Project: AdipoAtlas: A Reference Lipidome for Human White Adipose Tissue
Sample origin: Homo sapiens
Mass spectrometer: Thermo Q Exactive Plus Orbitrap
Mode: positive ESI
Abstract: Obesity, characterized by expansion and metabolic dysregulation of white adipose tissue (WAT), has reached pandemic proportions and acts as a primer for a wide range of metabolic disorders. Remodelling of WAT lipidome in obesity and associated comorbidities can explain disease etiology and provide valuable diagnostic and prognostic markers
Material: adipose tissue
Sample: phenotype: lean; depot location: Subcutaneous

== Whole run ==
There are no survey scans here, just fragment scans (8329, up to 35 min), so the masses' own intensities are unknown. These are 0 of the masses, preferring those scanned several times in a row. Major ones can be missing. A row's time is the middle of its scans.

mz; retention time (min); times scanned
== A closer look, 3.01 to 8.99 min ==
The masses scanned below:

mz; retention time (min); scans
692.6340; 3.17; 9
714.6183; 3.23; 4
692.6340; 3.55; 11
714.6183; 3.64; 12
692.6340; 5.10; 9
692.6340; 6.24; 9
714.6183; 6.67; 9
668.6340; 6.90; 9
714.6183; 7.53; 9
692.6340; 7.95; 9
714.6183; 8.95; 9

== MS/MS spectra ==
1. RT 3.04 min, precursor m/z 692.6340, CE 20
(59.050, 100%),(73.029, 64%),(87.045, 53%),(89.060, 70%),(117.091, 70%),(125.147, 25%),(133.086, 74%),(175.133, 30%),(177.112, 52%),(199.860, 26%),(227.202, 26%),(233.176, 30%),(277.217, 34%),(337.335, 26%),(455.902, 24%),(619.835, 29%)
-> Best ion formula, uncertain: C47H82NO2+. (p = 0.56).
Peak assignments:
- 277.217 C18H29O2+
- 227.202 C14H27O2+
- 117.091 C6H13O2+
- 87.045 C4H7O2+
- 73.029 C3H5O2+
- 59.050 C3H7O+

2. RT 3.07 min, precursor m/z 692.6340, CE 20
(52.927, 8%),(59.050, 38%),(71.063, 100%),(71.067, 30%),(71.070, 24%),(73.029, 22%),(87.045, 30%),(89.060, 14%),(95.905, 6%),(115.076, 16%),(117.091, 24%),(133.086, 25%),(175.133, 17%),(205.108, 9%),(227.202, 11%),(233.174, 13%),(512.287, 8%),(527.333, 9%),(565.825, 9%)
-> Best ion formula, uncertain: C47H82NO2+. This scan alone may not settle the call. Some main peaks are unassigned, so the spectrum may be mixed.

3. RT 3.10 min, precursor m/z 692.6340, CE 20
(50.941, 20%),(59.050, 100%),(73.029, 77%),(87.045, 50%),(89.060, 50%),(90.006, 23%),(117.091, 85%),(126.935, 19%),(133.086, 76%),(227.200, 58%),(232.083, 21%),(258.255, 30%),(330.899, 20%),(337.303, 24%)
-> Best ion formula, uncertain: C47H82NO2+. (p = 0.60).
Peak assignments:
- 227.200 C14H27O2+
- 117.091 C6H13O2+
- 87.045 C4H7O2+
- 73.029 C3H5O2+
- 59.050 C3H7O+
Structure candidates for C47H78O2 [M+NH4]+, most likely first:
- CCCCCC=CCC=CCC=CCC=CCCCC(=O)OC1CCC2(C)C(CCC3C2CCC2(C)C(C(C)CCCC(C)C)CCC32)C1, p=0.13
- CCCCCC=CCC=CCC=CCCCCC(=O)OC1CCC2(C)C(=CCC3C2CCC2(C)C(C(C)CCC(CC)C(C)C)CCC32)C1, p=0.05
- something else, p=0.82

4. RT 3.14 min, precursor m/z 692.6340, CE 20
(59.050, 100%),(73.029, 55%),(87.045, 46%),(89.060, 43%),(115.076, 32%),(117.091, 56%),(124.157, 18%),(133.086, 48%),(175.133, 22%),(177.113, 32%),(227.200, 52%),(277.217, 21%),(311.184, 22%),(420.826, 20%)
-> Best ion formula, uncertain: C47H82NO2+. (p = 0.56).
Peak assignments:
- 277.217 C18H29O2+
- 227.200 C14H27O2+
- 117.091 C6H13O2+
- 115.076 C6H11O2+
- 87.045 C4H7O2+
- 73.029 C3H5O2+
- 59.050 C3H7O+
Structure candidates for C47H78O2 [M+NH4]+, most likely first:
- CCCCCC=CCC=CCC=CCCCCC(=O)OC1CCC2(C)C(=CCC3C2CCC2(C)C(C(C)CCC(CC)C(C)C)CCC32)C1, p=0.06
- CCCCCC=CCC=CCC=CCC=CCCCC(=O)OC1CCC2(C)C(CCC3C2CCC2(C)C(C(C)CCCC(C)C)CCC32)C1, p=0.05
- something else, p=0.89

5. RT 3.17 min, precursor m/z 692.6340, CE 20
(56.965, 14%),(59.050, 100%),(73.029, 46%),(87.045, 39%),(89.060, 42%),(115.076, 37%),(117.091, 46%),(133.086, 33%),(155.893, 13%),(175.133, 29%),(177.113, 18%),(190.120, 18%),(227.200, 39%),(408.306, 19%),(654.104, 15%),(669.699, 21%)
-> Best ion formula, uncertain: C47H82NO2+. (p = 0.56).
Peak assignments:
- 227.200 C14H27O2+
- 117.091 C6H13O2+
- 115.076 C6H11O2+
- 87.045 C4H7O2+
- 73.029 C3H5O2+
- 59.050 C3H7O+
Structure candidates for C47H78O2 [M+NH4]+, most likely first:
- CCCCCC=CCC=CCC=CCCCCC(=O)OC1CCC2(C)C(=CCC3C2CCC2(C)C(C(C)CCC(CC)C(C)C)CCC32)C1, p=0.06
- CCCCCC=CCC=CCC=CCC=CCCCC(=O)OC1CCC2(C)C(CCC3C2CCC2(C)C(C(C)CCCC(C)C)CCC32)C1, p=0.05
- something else, p=0.89

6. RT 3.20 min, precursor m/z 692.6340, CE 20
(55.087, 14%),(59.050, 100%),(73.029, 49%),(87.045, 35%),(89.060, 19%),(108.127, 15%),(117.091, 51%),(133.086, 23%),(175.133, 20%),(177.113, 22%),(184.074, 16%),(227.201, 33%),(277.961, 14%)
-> Best ion formula, uncertain: C47H82NO2+. (p = 0.56).
Peak assignments:
- 227.201 C14H27O2+
- 117.091 C6H13O2+
- 87.045 C4H7O2+
- 73.029 C3H5O2+
- 59.050 C3H7O+
Structure candidates for C47H78O2 [M+NH4]+, most likely first:
- CCCCCC=CCC=CCC=CCCCCC(=O)OC1CCC2(C)C(=CCC3C2CCC2(C)C(C(C)CCC(CC)C(C)C)CCC32)C1, p=0.06
- CCCCCC=CCC=CCC=CCC=CCCCC(=O)OC1CCC2(C)C(CCC3C2CCC2(C)C(C(C)CCCC(C)C)CCC32)C1, p=0.05
- something else, p=0.89

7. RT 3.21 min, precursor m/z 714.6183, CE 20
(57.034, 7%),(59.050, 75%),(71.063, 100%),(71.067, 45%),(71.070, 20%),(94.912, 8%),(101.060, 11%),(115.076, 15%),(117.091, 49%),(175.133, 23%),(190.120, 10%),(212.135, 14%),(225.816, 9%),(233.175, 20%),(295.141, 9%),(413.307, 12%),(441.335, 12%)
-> Best ion formula, uncertain: C47H81NNaO2+. Another ion of the same compound would help confirm this. (p = 0.64).
Peak assignments:
- 190.120 C10H17NNaO+
- 117.091 C6H13O2+
- 115.076 C6H11O2+
- 101.060 C5H9O2+
- 59.050 C3H7O+
- 57.034 C3H5O+

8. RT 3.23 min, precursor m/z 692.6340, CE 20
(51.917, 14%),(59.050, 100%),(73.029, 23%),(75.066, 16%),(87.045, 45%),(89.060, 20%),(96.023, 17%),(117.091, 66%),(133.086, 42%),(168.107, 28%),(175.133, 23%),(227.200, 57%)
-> Best ion formula, uncertain: C47H82NO2+. (p = 0.56).
Peak assignments:
- 227.200 C14H27O2+
- 117.091 C6H13O2+
- 87.045 C4H7O2+
- 73.029 C3H5O2+
- 59.050 C3H7O+
Structure candidates for C47H78O2 [M+NH4]+, most likely first:
- CCCCCC=CCC=CCC=CCCCCC(=O)OC1CCC2(C)C(=CCC3C2CCC2(C)C(C(C)CCC(CC)C(C)C)CCC32)C1, p=0.06
- CCCCCC=CCC=CCC=CCC=CCCCC(=O)OC1CCC2(C)C(CCC3C2CCC2(C)C(C(C)CCCC(C)C)CCC32)C1, p=0.05
- something else, p=0.89

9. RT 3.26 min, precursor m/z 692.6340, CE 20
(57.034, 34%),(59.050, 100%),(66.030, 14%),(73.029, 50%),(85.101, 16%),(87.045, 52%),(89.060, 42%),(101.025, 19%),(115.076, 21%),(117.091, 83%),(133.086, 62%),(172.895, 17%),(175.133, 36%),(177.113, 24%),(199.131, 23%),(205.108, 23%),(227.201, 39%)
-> Best ion formula, uncertain: C47H82NO2+. (p = 0.56).
Peak assignments:
- 227.201 C14H27O2+
- 117.091 C6H13O2+
- 115.076 C6H11O2+
- 87.045 C4H7O2+
- 85.101 C6H13+
- 73.029 C3H5O2+
- 59.050 C3H7O+
- 57.034 C3H5O+

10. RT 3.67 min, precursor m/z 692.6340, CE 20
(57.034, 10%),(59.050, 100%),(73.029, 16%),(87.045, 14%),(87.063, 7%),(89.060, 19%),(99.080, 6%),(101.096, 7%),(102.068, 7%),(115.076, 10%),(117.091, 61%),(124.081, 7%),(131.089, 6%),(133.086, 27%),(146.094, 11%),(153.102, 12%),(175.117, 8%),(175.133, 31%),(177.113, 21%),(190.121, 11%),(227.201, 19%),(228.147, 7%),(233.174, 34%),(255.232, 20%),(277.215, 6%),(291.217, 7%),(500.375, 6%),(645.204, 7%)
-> Best ion formula, uncertain: C47H82NO2+. This scan alone may not settle the call. (p = 0.69).
Peak assignments:
- 277.215 C18H29O2+
- 255.232 C16H31O2+
- 227.201 C14H27O2+
- 117.091 C6H13O2+
- 115.076 C6H11O2+
- 101.096 C6H13O+
- 99.080 C6H11O+
- 87.045 C4H7O2+
- 73.029 C3H5O2+
- 59.050 C3H7O+
- 57.034 C3H5O+
Structure candidates for C47H78O2 [M+NH4]+, most likely first:
- CCCCCC=CCC=CCC=CCCCCC(=O)OC1CCC2(C)C(=CCC3C2CCC2(C)C(C(C)CCC(CC)C(C)C)CCC32)C1, p=0.06
- something else, p=0.94

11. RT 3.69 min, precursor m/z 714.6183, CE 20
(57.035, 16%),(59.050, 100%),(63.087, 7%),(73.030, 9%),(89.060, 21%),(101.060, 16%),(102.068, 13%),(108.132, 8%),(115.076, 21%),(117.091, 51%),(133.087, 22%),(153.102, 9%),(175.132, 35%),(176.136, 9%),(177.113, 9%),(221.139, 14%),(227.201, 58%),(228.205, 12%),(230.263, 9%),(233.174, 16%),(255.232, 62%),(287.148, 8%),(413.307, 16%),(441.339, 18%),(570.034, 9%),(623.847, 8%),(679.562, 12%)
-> Best ion formula, uncertain: C47H81NNaO2+. Another ion of the same compound would help confirm this. (p = 0.63).
Peak assignments:
- 255.232 C16H31O2+
- 227.201 C14H27O2+
- 117.091 C6H13O2+
- 115.076 C6H11O2+
- 101.060 C5H9O2+
- 73.030 C3H5O2+
- 59.050 C3H7O+
- 57.035 C3H5O+

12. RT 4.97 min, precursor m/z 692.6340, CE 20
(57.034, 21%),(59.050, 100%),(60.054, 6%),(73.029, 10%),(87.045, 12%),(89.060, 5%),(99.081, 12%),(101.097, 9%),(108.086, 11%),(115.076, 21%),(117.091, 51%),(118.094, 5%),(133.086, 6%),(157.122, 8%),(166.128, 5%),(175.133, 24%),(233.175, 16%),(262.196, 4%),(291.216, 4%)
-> Best ion formula, uncertain: C47H82NO2+. (p = 0.56).
Peak assignments:
- 117.091 C6H13O2+
- 115.076 C6H11O2+
- 101.097 C6H13O+
- 99.081 C6H11O+
- 87.045 C4H7O2+
- 73.029 C3H5O2+
- 59.050 C3H7O+
- 57.034 C3H5O+
Structure candidates for C47H78O2 [M+NH4]+, most likely first:
- CCCCCC=CCC=CCC=CCCCCC(=O)OC1CCC2(C)C(=CCC3C2CCC2(C)C(C(C)CCC(CC)C(C)C)CCC32)C1, p=0.06
- CCCCCC=CCC=CCC=CCC=CCCCC(=O)OC1CCC2(C)C(CCC3C2CCC2(C)C(C(C)CCCC(C)C)CCC32)C1, p=0.05
- something else, p=0.89

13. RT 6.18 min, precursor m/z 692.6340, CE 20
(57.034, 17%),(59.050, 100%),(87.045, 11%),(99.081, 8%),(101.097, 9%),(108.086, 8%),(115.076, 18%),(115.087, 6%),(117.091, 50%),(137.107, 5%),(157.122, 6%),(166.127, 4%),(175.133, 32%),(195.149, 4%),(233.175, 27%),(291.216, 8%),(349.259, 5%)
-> Best ion formula, uncertain: C47H82NO2+. The call may need more than this one scan. (p = 0.51).
Peak assignments:
- 117.091 C6H13O2+
- 115.076 C6H11O2+
- 101.097 C6H13O+
- 99.081 C6H11O+
- 87.045 C4H7O2+
- 59.050 C3H7O+
- 57.034 C3H5O+

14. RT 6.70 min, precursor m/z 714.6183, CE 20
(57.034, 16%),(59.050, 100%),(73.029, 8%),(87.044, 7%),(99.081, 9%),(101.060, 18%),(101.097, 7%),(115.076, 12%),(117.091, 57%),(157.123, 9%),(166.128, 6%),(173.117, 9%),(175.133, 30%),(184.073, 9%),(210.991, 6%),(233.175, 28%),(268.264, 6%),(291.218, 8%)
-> Best ion formula, uncertain: C47H81NNaO2+. Another ion of the same compound would help confirm this. (p = 0.51).
Peak assignments:
- 268.264 C17H34NO+
- 117.091 C6H13O2+
- 115.076 C6H11O2+
- 101.097 C6H13O+
- 101.060 C5H9O2+
- 99.081 C6H11O+
- 87.044 C4H7O2+
- 73.029 C3H5O2+
- 59.050 C3H7O+
- 57.034 C3H5O+

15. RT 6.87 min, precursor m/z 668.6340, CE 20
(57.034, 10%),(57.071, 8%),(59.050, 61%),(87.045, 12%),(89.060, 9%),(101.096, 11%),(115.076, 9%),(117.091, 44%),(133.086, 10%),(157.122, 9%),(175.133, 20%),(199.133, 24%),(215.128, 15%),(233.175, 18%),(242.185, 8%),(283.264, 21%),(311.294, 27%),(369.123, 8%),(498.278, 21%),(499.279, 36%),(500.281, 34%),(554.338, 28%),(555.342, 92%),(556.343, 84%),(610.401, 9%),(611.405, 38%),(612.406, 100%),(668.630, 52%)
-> Best ion formula, uncertain: C45H82NO2+. Some main peaks are unassigned, so the spectrum may be mixed.

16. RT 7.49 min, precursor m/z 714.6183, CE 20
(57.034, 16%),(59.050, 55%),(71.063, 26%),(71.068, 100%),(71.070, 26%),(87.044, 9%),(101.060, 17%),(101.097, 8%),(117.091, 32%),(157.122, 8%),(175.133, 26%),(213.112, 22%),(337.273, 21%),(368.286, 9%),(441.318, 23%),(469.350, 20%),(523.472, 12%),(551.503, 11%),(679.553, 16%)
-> Best ion formula, uncertain: C47H81NNaO2+. Another ion of the same compound would help confirm this. (p = 0.51).
Peak assignments:
- 117.091 C6H13O2+
- 101.097 C6H13O+
- 101.060 C5H9O2+
- 87.044 C4H7O2+
- 59.050 C3H7O+
- 57.034 C3H5O+

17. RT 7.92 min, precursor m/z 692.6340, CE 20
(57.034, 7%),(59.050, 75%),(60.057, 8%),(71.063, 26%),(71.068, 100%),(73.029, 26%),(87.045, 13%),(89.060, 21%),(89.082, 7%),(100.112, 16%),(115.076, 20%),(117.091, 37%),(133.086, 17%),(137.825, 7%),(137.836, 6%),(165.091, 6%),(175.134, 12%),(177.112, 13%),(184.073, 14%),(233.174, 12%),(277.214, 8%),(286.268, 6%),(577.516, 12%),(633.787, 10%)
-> Best ion formula, uncertain: C47H82NO2+. This scan alone may not settle the call. (p = 0.69).
Peak assignments:
- 277.214 C18H29O2+
- 165.091 C10H13O2+
- 117.091 C6H13O2+
- 115.076 C6H11O2+
- 87.045 C4H7O2+
- 73.029 C3H5O2+
- 59.050 C3H7O+
- 57.034 C3H5O+

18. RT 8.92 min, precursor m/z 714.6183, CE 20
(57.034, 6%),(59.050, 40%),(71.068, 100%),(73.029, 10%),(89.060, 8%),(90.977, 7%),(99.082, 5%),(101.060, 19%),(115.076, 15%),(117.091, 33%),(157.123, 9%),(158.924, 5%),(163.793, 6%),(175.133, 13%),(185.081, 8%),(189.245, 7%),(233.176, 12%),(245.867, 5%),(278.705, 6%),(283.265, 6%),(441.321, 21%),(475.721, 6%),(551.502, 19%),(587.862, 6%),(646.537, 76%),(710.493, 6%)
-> Best ion formula, uncertain: C47H81NNaO2+. Another ion of the same compound would help confirm this. Some main peaks are unassigned, so the spectrum may be mixed.

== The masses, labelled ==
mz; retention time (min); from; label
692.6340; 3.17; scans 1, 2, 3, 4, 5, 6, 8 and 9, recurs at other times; tentatively C47H82NO2+ (perhaps background, or a peak's tail)
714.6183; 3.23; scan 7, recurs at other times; tentatively C47H81NNaO2+ (perhaps background, or a peak's tail)
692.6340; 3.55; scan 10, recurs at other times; tentatively C47H82NO2+ (perhaps background, or a peak's tail)
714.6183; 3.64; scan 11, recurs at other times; tentatively C47H81NNaO2+ (perhaps background, or a peak's tail)
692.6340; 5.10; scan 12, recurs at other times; tentatively C47H82NO2+ (perhaps background, or a peak's tail)
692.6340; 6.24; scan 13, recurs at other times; tentatively C47H82NO2+ (perhaps background, or a peak's tail)
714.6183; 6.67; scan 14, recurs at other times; tentatively C47H81NNaO2+ (perhaps background, or a peak's tail)
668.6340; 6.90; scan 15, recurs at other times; tentatively C45H82NO2+ (the spectrum may be mixed) (perhaps background, or a peak's tail)
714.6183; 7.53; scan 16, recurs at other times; tentatively C47H81NNaO2+ (perhaps background, or a peak's tail)
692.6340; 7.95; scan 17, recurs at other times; tentatively C47H82NO2+ (perhaps background, or a peak's tail)
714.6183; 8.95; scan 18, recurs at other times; tentatively C47H81NNaO2+ (the spectrum may be mixed) (perhaps background, or a peak's tail)